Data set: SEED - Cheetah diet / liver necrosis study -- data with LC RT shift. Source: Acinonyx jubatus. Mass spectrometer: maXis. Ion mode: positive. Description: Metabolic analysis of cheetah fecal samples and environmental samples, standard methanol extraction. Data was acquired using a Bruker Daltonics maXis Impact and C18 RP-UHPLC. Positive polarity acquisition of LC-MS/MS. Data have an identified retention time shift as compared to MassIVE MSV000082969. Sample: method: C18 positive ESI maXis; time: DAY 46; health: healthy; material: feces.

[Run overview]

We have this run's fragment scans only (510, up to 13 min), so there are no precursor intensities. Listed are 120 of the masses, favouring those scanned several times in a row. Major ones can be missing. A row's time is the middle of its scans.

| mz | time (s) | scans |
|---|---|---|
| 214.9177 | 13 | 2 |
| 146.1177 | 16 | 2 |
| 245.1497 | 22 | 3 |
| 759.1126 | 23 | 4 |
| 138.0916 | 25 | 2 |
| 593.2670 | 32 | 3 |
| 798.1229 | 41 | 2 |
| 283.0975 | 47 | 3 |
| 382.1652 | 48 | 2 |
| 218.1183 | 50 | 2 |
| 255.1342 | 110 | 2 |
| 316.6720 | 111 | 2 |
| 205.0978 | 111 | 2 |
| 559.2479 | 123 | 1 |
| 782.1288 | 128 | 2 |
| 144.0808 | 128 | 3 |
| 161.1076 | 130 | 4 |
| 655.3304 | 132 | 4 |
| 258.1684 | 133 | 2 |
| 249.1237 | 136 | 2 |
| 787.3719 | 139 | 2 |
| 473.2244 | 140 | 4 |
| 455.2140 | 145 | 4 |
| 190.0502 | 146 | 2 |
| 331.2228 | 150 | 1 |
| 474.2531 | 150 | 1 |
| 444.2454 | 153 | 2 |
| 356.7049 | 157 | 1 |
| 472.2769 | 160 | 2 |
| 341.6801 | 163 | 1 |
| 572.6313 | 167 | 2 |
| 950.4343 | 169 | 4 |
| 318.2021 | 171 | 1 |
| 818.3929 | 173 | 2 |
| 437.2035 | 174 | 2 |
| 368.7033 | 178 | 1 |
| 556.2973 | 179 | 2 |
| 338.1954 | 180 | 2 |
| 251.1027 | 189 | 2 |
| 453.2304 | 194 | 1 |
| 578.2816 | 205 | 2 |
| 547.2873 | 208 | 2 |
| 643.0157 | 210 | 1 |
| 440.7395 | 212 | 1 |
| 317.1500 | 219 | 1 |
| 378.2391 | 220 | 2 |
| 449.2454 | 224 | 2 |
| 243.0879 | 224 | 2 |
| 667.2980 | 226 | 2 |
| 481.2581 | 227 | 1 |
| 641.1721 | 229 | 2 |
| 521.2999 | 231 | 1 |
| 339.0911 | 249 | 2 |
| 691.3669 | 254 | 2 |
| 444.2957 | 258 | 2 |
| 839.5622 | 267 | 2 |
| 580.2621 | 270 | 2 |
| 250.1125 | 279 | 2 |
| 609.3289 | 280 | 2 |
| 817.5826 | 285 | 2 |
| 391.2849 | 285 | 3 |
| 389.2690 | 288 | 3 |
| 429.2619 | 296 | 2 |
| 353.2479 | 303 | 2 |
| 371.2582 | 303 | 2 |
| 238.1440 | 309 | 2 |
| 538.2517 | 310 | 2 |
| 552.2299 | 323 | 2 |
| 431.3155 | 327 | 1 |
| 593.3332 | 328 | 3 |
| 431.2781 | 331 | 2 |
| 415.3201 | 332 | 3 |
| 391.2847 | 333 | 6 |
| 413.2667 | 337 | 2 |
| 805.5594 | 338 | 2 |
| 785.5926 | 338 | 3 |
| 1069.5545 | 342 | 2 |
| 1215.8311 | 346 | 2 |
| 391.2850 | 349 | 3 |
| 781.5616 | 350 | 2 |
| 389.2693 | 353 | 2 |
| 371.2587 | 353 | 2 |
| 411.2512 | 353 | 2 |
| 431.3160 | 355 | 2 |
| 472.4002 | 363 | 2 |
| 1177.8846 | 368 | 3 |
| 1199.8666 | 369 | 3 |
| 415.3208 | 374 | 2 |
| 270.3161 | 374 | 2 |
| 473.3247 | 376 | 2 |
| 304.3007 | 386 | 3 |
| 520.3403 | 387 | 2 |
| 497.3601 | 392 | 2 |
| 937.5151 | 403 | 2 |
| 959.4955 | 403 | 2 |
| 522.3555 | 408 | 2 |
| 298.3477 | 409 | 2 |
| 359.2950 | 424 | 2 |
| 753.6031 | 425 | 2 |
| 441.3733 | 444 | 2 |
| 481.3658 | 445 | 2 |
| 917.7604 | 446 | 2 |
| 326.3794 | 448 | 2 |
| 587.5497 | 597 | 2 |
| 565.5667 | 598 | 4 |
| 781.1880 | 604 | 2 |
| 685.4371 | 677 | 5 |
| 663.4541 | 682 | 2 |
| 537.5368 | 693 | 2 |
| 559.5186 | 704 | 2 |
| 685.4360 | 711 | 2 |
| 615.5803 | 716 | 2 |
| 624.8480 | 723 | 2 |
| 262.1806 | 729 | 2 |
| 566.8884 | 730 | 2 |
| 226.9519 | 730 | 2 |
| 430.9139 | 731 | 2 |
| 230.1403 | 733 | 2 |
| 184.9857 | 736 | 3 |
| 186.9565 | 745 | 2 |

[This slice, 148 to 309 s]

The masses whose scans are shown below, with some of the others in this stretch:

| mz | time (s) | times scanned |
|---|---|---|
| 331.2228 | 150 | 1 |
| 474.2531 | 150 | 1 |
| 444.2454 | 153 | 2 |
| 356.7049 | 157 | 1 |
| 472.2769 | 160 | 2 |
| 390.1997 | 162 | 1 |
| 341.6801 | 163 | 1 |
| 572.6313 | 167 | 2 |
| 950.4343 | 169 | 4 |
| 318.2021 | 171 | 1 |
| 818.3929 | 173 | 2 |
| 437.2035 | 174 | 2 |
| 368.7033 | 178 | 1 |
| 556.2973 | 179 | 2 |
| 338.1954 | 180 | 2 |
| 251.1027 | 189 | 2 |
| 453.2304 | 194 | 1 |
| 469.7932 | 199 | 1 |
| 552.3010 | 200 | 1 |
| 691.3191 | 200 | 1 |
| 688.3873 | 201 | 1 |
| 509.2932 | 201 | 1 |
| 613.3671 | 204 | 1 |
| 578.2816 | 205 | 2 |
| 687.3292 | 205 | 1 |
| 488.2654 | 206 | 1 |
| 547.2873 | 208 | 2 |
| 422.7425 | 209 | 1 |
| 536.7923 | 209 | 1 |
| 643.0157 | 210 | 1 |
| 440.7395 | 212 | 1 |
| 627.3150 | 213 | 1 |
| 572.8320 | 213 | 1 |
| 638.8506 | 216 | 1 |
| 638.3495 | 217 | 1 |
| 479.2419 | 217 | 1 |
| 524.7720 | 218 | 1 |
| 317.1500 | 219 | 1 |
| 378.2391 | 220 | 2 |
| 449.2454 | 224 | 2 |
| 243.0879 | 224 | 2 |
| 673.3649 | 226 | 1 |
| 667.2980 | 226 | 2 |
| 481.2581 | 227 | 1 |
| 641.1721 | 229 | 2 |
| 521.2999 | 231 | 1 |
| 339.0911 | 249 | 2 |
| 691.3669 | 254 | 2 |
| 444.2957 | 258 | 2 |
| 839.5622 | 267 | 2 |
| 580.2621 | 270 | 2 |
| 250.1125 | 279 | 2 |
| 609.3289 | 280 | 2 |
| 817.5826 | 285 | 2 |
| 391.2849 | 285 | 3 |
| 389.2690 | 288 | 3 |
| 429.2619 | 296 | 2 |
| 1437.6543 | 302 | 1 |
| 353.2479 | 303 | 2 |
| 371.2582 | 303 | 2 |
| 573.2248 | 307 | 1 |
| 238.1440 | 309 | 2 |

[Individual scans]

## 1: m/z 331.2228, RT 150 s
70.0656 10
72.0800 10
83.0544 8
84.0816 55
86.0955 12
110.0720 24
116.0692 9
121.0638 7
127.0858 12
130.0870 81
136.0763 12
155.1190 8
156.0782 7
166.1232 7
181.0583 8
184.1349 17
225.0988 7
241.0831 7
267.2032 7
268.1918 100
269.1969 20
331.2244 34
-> Likely formula C16H30N2O5 ([M+H]+, ion C16H31N2O5+). A better scan would help confirm this.
Ranked candidates for C16H30N2O5 [M+H]+: NCCCCC(NC(=O)CCCCCCCCC(=O)O)C(=O)O (in silico), p=0.08; NC(CCCCNC(=O)CCCCCCCCC(=O)O)C(=O)O (in silico), p=0.06; other, p=0.86
Annotated peaks: m/z 70.0656 C4H8N+; m/z 72.0800 C4H10N+; m/z 84.0816 C5H10N+; m/z 130.0870 C6H12NO2+; m/z 136.0763 C8H10NO+; m/z 155.1190 C8H15N2O+; m/z 166.1232 C10H16NO+; m/z 268.1918 C15H26NO3+ (CH5NO2 lost); m/z 331.2244 C16H31N2O5+ (precursor)

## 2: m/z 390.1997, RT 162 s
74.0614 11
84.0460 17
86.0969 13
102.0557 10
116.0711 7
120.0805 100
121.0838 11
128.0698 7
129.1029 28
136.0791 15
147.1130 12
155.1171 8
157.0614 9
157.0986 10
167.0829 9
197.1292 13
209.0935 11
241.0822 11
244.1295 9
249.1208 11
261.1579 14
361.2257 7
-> Precursor loses C5H7NO3 to 261.1579. Low-mass fragments fit 157.0614 C6H9N2O3+, 147.1130 C6H15N2O2+, 129.1029 C6H13N2O+, 120.0805 C8H10N+, 116.0711 C5H10NO2+, 102.0557 C4H8NO2+, 86.0969 C5H12N+.

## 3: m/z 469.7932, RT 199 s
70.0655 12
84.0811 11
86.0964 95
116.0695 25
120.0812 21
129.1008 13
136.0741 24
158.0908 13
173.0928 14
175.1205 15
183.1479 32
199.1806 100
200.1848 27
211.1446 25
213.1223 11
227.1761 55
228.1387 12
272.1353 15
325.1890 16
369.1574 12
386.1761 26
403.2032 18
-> Low-mass fragments fit 173.0928 C7H13N2O3+, 120.0812 C8H10N+, 86.0964 C5H12N+, 84.0811 C5H10N+, 70.0655 C4H8N+.

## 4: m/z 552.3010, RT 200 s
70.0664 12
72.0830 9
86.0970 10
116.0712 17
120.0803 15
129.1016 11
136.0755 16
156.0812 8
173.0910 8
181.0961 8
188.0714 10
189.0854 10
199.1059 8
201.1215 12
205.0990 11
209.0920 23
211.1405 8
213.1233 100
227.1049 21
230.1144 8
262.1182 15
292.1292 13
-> Low-mass fragments fit 156.0812 C11H10N+, 116.0712 C5H10NO2+, 86.0970 C5H12N+.

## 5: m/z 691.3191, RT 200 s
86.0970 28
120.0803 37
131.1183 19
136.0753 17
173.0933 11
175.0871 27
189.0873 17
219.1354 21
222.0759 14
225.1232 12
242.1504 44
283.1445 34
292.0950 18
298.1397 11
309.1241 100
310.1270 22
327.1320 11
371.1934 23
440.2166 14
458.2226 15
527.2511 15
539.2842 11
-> Tentative composition C33H47N4O12+. A better scan would help confirm this.
Annotated peaks: m/z 86.0970 C5H12N+; m/z 120.0803 C8H10N+; m/z 131.1183 C6H15N2O+; m/z 136.0753 C8H10NO+; m/z 173.0933 C7H13N2O3+; m/z 175.0871 C10H11N2O+; m/z 189.0873 C7H13N2O4+; m/z 222.0759 C11H12NO4+; m/z 225.1232 C11H17N2O3+; m/z 242.1504 C11H20N3O3+; m/z 283.1445 C17H19N2O2+; m/z 298.1397 C13H20N3O5+; m/z 309.1241 C18H17N2O3+; m/z 440.2166 C21H32N2O8+•

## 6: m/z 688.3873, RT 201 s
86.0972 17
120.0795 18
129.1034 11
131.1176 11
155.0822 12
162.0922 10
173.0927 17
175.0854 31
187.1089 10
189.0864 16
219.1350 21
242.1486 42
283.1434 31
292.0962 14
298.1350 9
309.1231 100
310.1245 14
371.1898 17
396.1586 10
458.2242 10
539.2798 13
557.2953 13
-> Tentative composition C30H54N7O11+.
Annotated peaks: m/z 86.0972 C5H12N+; m/z 129.1034 C6H13N2O+; m/z 131.1176 C6H15N2O+; m/z 155.0822 C7H11N2O2+; m/z 162.0922 C10H12NO+; m/z 173.0927 C7H13N2O3+; m/z 175.0854 C8H9N5+•; m/z 187.1089 C8H15N2O3+; m/z 242.1486 C9H18N6O2+•; m/z 309.1231 C18H17N2O3+; m/z 371.1898 C11H27N6O8+; m/z 458.2242 C19H32N5O8+; m/z 539.2798 C21H41N5O11+•

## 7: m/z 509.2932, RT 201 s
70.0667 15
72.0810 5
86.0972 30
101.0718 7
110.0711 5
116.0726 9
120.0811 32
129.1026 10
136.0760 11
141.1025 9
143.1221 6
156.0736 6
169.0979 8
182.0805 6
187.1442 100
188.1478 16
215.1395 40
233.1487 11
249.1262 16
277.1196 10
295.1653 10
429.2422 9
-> Low-mass fragments fit 169.0979 C8H13N2O2+, 141.1025 C7H13N2O+, 136.0760 C8H10NO+, 129.1026 C6H13N2O+, 120.0811 C8H10N+, 110.0711 C5H8N3+, 101.0718 C4H9N2O+, 86.0972 C5H12N+, 72.0810 C4H10N+.

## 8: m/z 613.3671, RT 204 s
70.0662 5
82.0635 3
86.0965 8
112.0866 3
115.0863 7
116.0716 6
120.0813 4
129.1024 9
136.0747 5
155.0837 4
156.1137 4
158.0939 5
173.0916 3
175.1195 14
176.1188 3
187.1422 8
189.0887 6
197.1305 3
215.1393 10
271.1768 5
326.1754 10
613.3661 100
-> Likely formula C27H48N8O8 ([M+H]+, ion C27H49N8O8+). A better scan would help confirm this.
Annotated peaks: m/z 70.0662 C4H8N+; m/z 86.0965 C5H12N+; m/z 112.0866 C5H10N3+; m/z 115.0863 C5H11N2O+; m/z 116.0716 C5H10NO2+; m/z 120.0813 C8H10N+; m/z 129.1024 C6H13N2O+; m/z 136.0747 C6H8N4+•; m/z 156.1137 C7H14N3O+; m/z 173.0916 C7H13N2O3+; m/z 175.1195 C6H15N4O2+; m/z 176.1188 C10H14N3+; m/z 189.0887 C8H9N6+; m/z 215.1393 C10H19N2O3+; m/z 271.1768 C12H23N4O3+; m/z 326.1754 C20H24NO3+; m/z 613.3661 C27H49N8O8+ (precursor)

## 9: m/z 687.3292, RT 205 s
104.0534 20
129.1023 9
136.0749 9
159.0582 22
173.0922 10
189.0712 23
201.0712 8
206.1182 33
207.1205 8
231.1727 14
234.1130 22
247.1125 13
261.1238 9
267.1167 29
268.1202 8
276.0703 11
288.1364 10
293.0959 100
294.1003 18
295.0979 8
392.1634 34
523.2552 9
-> Low-mass fragments fit 173.0922 C7H13N2O3+, 129.1023 C6H13N2O+.

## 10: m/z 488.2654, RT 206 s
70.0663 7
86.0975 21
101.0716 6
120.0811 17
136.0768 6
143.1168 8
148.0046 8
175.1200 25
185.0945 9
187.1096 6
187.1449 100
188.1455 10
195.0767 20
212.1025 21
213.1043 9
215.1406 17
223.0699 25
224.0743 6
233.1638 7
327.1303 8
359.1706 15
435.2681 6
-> Low-mass fragments fit 120.0811 C8H10N+, 101.0716 C4H9N2O+.

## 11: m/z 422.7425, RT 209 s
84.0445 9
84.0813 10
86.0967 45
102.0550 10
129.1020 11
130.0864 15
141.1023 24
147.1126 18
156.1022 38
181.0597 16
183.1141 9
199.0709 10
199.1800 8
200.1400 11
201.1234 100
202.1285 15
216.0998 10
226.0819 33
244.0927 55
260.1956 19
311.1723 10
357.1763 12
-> Low-mass fragments fit 156.1022 C8H14NO2+, 147.1126 C6H15N2O2+, 130.0864 C6H12NO2+, 102.0550 C4H8NO2+, 86.0967 C5H12N+, 84.0813 C5H10N+, 84.0445 C4H6NO+.

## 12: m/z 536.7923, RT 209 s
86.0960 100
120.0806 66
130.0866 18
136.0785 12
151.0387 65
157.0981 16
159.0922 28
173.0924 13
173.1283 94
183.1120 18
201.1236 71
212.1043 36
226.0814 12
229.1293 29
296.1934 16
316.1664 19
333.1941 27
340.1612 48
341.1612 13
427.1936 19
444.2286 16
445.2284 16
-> Low-mass fragments fit 173.0924 C7H13N2O3+, 159.0922 C10H11N2+, 130.0866 C6H12NO2+, 120.0806 C8H10N+, 86.0960 C5H12N+.

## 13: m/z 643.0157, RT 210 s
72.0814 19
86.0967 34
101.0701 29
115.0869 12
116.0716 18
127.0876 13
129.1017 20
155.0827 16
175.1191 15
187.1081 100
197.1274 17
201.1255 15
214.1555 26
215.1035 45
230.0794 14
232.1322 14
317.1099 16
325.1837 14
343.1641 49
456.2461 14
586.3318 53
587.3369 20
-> Low-mass fragments fit 115.0869 C5H11N2O+, 86.0967 C5H12N+, 72.0814 C4H10N+.

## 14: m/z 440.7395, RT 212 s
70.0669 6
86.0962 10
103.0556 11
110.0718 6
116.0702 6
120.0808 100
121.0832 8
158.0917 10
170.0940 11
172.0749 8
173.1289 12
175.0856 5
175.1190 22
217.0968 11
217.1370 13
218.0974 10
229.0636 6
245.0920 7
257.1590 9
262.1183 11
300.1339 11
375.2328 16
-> Low-mass fragments fit 173.1289 C8H17N2O2+, 120.0808 C8H10N+, 116.0702 C5H10NO2+, 86.0962 C5H12N+.

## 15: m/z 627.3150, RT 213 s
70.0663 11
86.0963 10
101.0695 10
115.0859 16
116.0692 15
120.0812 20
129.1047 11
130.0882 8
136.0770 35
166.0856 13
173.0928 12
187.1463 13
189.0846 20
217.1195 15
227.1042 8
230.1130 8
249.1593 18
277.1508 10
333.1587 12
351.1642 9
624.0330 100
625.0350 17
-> Tentative composition C31H43N6O8+. This spectrum alone may not be enough to confirm it.

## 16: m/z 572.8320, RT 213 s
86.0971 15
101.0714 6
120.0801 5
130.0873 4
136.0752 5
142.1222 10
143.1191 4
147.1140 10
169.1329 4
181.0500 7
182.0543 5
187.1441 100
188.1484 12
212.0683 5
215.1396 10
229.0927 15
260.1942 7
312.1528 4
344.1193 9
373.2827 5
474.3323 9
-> Low-mass fragments fit 101.0714 C4H9N2O+, 86.0971 C5H12N+.

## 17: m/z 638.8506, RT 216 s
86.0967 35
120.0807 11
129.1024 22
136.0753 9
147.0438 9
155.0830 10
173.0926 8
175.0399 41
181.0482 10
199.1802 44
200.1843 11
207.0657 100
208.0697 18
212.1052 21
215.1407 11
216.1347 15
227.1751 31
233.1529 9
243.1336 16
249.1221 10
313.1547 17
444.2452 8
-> Low-mass fragments fit 173.0926 C7H13N2O3+, 129.1024 C6H13N2O+, 120.0807 C8H10N+, 86.0967 C5H12N+.

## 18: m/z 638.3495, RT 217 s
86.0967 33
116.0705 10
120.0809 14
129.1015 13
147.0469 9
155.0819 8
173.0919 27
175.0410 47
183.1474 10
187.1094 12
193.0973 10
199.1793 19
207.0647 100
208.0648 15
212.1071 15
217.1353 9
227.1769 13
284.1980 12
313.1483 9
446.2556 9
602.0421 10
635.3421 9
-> Tentative composition C29H48N7O9+. A better scan would help confirm this.
Annotated peaks: m/z 86.0967 C5H12N+; m/z 116.0705 C5H10NO2+; m/z 120.0809 C8H10N+; m/z 155.0819 C7H11N2O2+; m/z 173.0919 C7H13N2O3+; m/z 193.0973 C10H13N2O2+; m/z 212.1071 C14H14NO+; m/z 227.1769 C12H23N2O2+; m/z 284.1980 C14H26N3O3+

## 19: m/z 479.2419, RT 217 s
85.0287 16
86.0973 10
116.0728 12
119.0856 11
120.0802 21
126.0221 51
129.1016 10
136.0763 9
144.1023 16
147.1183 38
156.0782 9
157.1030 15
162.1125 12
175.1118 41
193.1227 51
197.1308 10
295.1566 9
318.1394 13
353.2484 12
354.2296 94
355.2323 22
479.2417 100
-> Low-mass fragments fit 144.1023 C7H14NO2+, 136.0763 C8H10NO+, 119.0856 C9H11+, 85.0287 C4H5O2+.

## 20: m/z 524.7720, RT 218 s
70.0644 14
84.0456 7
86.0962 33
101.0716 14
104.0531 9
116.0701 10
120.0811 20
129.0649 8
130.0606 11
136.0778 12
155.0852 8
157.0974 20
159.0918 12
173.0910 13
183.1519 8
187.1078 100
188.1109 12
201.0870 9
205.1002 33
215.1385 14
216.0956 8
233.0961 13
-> Low-mass fragments fit 159.0918 C10H11N2+, 157.0974 C7H13N2O2+, 155.0852 C12H11+, 120.0811 C8H10N+, 101.0716 C4H9N2O+, 86.0962 C5H12N+.

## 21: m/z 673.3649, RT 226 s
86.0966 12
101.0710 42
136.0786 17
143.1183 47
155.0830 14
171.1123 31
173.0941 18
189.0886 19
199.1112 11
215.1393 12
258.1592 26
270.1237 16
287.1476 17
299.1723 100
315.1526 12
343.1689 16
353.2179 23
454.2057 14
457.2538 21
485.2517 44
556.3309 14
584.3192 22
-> Likely formula C32H48N8O8 ([M+H]+, ion C32H49N8O8+).
Ranked candidates for C32H48N8O8 [M+H]+: CC(C)CC(NC(=O)CN)C(=O)NC(CCC(N)=O)C(=O)NC(Cc1c[nH]c2ccccc12)C(=O)NC(C(=O)NC(C)C(=O)O)C(C)C (in silico), p=0.10; other, p=0.90
Annotated peaks: m/z 86.0966 C5H12N+; m/z 101.0710 C4H9N2O+; m/z 143.1183 C7H15N2O+; m/z 171.1123 C8H15N2O2+; m/z 189.0886 C8H9N6+; m/z 215.1393 C10H19N2O3+; m/z 258.1592 C13H18N6+•; m/z 270.1237 C15H16N3O2+; m/z 287.1476 C10H19N6O4+; m/z 454.2057 C18H28N7O7+; m/z 485.2517 C24H33N6O5+; m/z 584.3192 C29H42N7O6+ (C3H7NO2 lost)

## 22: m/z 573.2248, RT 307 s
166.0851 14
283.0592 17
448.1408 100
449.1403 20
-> No annotation.

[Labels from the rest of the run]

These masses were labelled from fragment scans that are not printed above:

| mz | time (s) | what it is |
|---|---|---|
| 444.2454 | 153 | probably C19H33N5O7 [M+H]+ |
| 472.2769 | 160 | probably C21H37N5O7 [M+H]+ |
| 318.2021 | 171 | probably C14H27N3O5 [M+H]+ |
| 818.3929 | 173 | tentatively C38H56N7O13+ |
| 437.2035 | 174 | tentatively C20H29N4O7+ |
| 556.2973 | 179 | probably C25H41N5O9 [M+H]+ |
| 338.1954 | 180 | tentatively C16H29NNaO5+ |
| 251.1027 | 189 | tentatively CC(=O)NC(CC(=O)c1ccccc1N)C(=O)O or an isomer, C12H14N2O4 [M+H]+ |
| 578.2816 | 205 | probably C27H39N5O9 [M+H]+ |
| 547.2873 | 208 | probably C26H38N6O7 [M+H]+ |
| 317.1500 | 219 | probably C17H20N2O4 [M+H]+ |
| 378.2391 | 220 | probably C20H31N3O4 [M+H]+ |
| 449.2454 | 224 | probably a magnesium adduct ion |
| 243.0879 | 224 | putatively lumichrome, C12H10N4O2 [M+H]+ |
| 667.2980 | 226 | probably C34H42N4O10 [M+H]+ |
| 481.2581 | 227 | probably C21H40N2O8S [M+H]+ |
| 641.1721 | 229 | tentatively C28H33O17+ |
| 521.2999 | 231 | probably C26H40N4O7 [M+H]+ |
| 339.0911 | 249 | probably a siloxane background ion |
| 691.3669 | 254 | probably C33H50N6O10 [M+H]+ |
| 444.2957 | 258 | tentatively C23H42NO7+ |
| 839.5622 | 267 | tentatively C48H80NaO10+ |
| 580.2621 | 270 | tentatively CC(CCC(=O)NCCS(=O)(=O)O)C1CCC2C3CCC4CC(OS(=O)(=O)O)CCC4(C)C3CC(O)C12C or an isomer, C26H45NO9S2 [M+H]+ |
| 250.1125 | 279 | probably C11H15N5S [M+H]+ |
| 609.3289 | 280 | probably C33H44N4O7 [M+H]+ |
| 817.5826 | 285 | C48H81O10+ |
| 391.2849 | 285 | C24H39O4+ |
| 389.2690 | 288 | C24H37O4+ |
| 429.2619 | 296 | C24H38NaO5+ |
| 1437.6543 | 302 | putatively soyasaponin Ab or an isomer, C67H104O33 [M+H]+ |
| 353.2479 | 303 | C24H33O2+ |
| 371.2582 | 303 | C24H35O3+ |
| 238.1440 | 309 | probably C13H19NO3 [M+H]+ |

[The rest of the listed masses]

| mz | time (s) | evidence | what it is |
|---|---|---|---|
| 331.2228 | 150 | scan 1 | probably C16H30N2O5 [M+H]+ |
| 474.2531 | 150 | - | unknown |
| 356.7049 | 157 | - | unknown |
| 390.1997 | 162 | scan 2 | unknown |
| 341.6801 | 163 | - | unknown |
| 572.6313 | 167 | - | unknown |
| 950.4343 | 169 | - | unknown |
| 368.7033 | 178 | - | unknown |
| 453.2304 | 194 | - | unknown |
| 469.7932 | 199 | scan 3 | unknown |
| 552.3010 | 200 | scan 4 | unknown |
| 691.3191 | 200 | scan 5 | tentatively C33H47N4O12+ |
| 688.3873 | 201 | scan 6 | tentatively C30H54N7O11+ |
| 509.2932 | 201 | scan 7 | unknown |
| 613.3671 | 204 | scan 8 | probably C27H48N8O8 [M+H]+ |
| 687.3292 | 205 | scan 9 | unknown |
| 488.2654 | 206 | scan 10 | unknown |
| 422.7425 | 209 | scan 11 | unknown |
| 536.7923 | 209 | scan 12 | unknown |
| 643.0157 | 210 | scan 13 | unknown |
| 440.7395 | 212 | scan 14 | unknown |
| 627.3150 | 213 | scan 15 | tentatively C31H43N6O8+ |
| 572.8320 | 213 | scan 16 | unknown |
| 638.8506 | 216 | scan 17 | unknown |
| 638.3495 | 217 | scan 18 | tentatively C29H48N7O9+ |
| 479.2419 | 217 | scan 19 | unknown |
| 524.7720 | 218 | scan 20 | unknown |
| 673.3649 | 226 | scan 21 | probably C32H48N8O8 [M+H]+ |
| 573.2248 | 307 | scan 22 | unknown |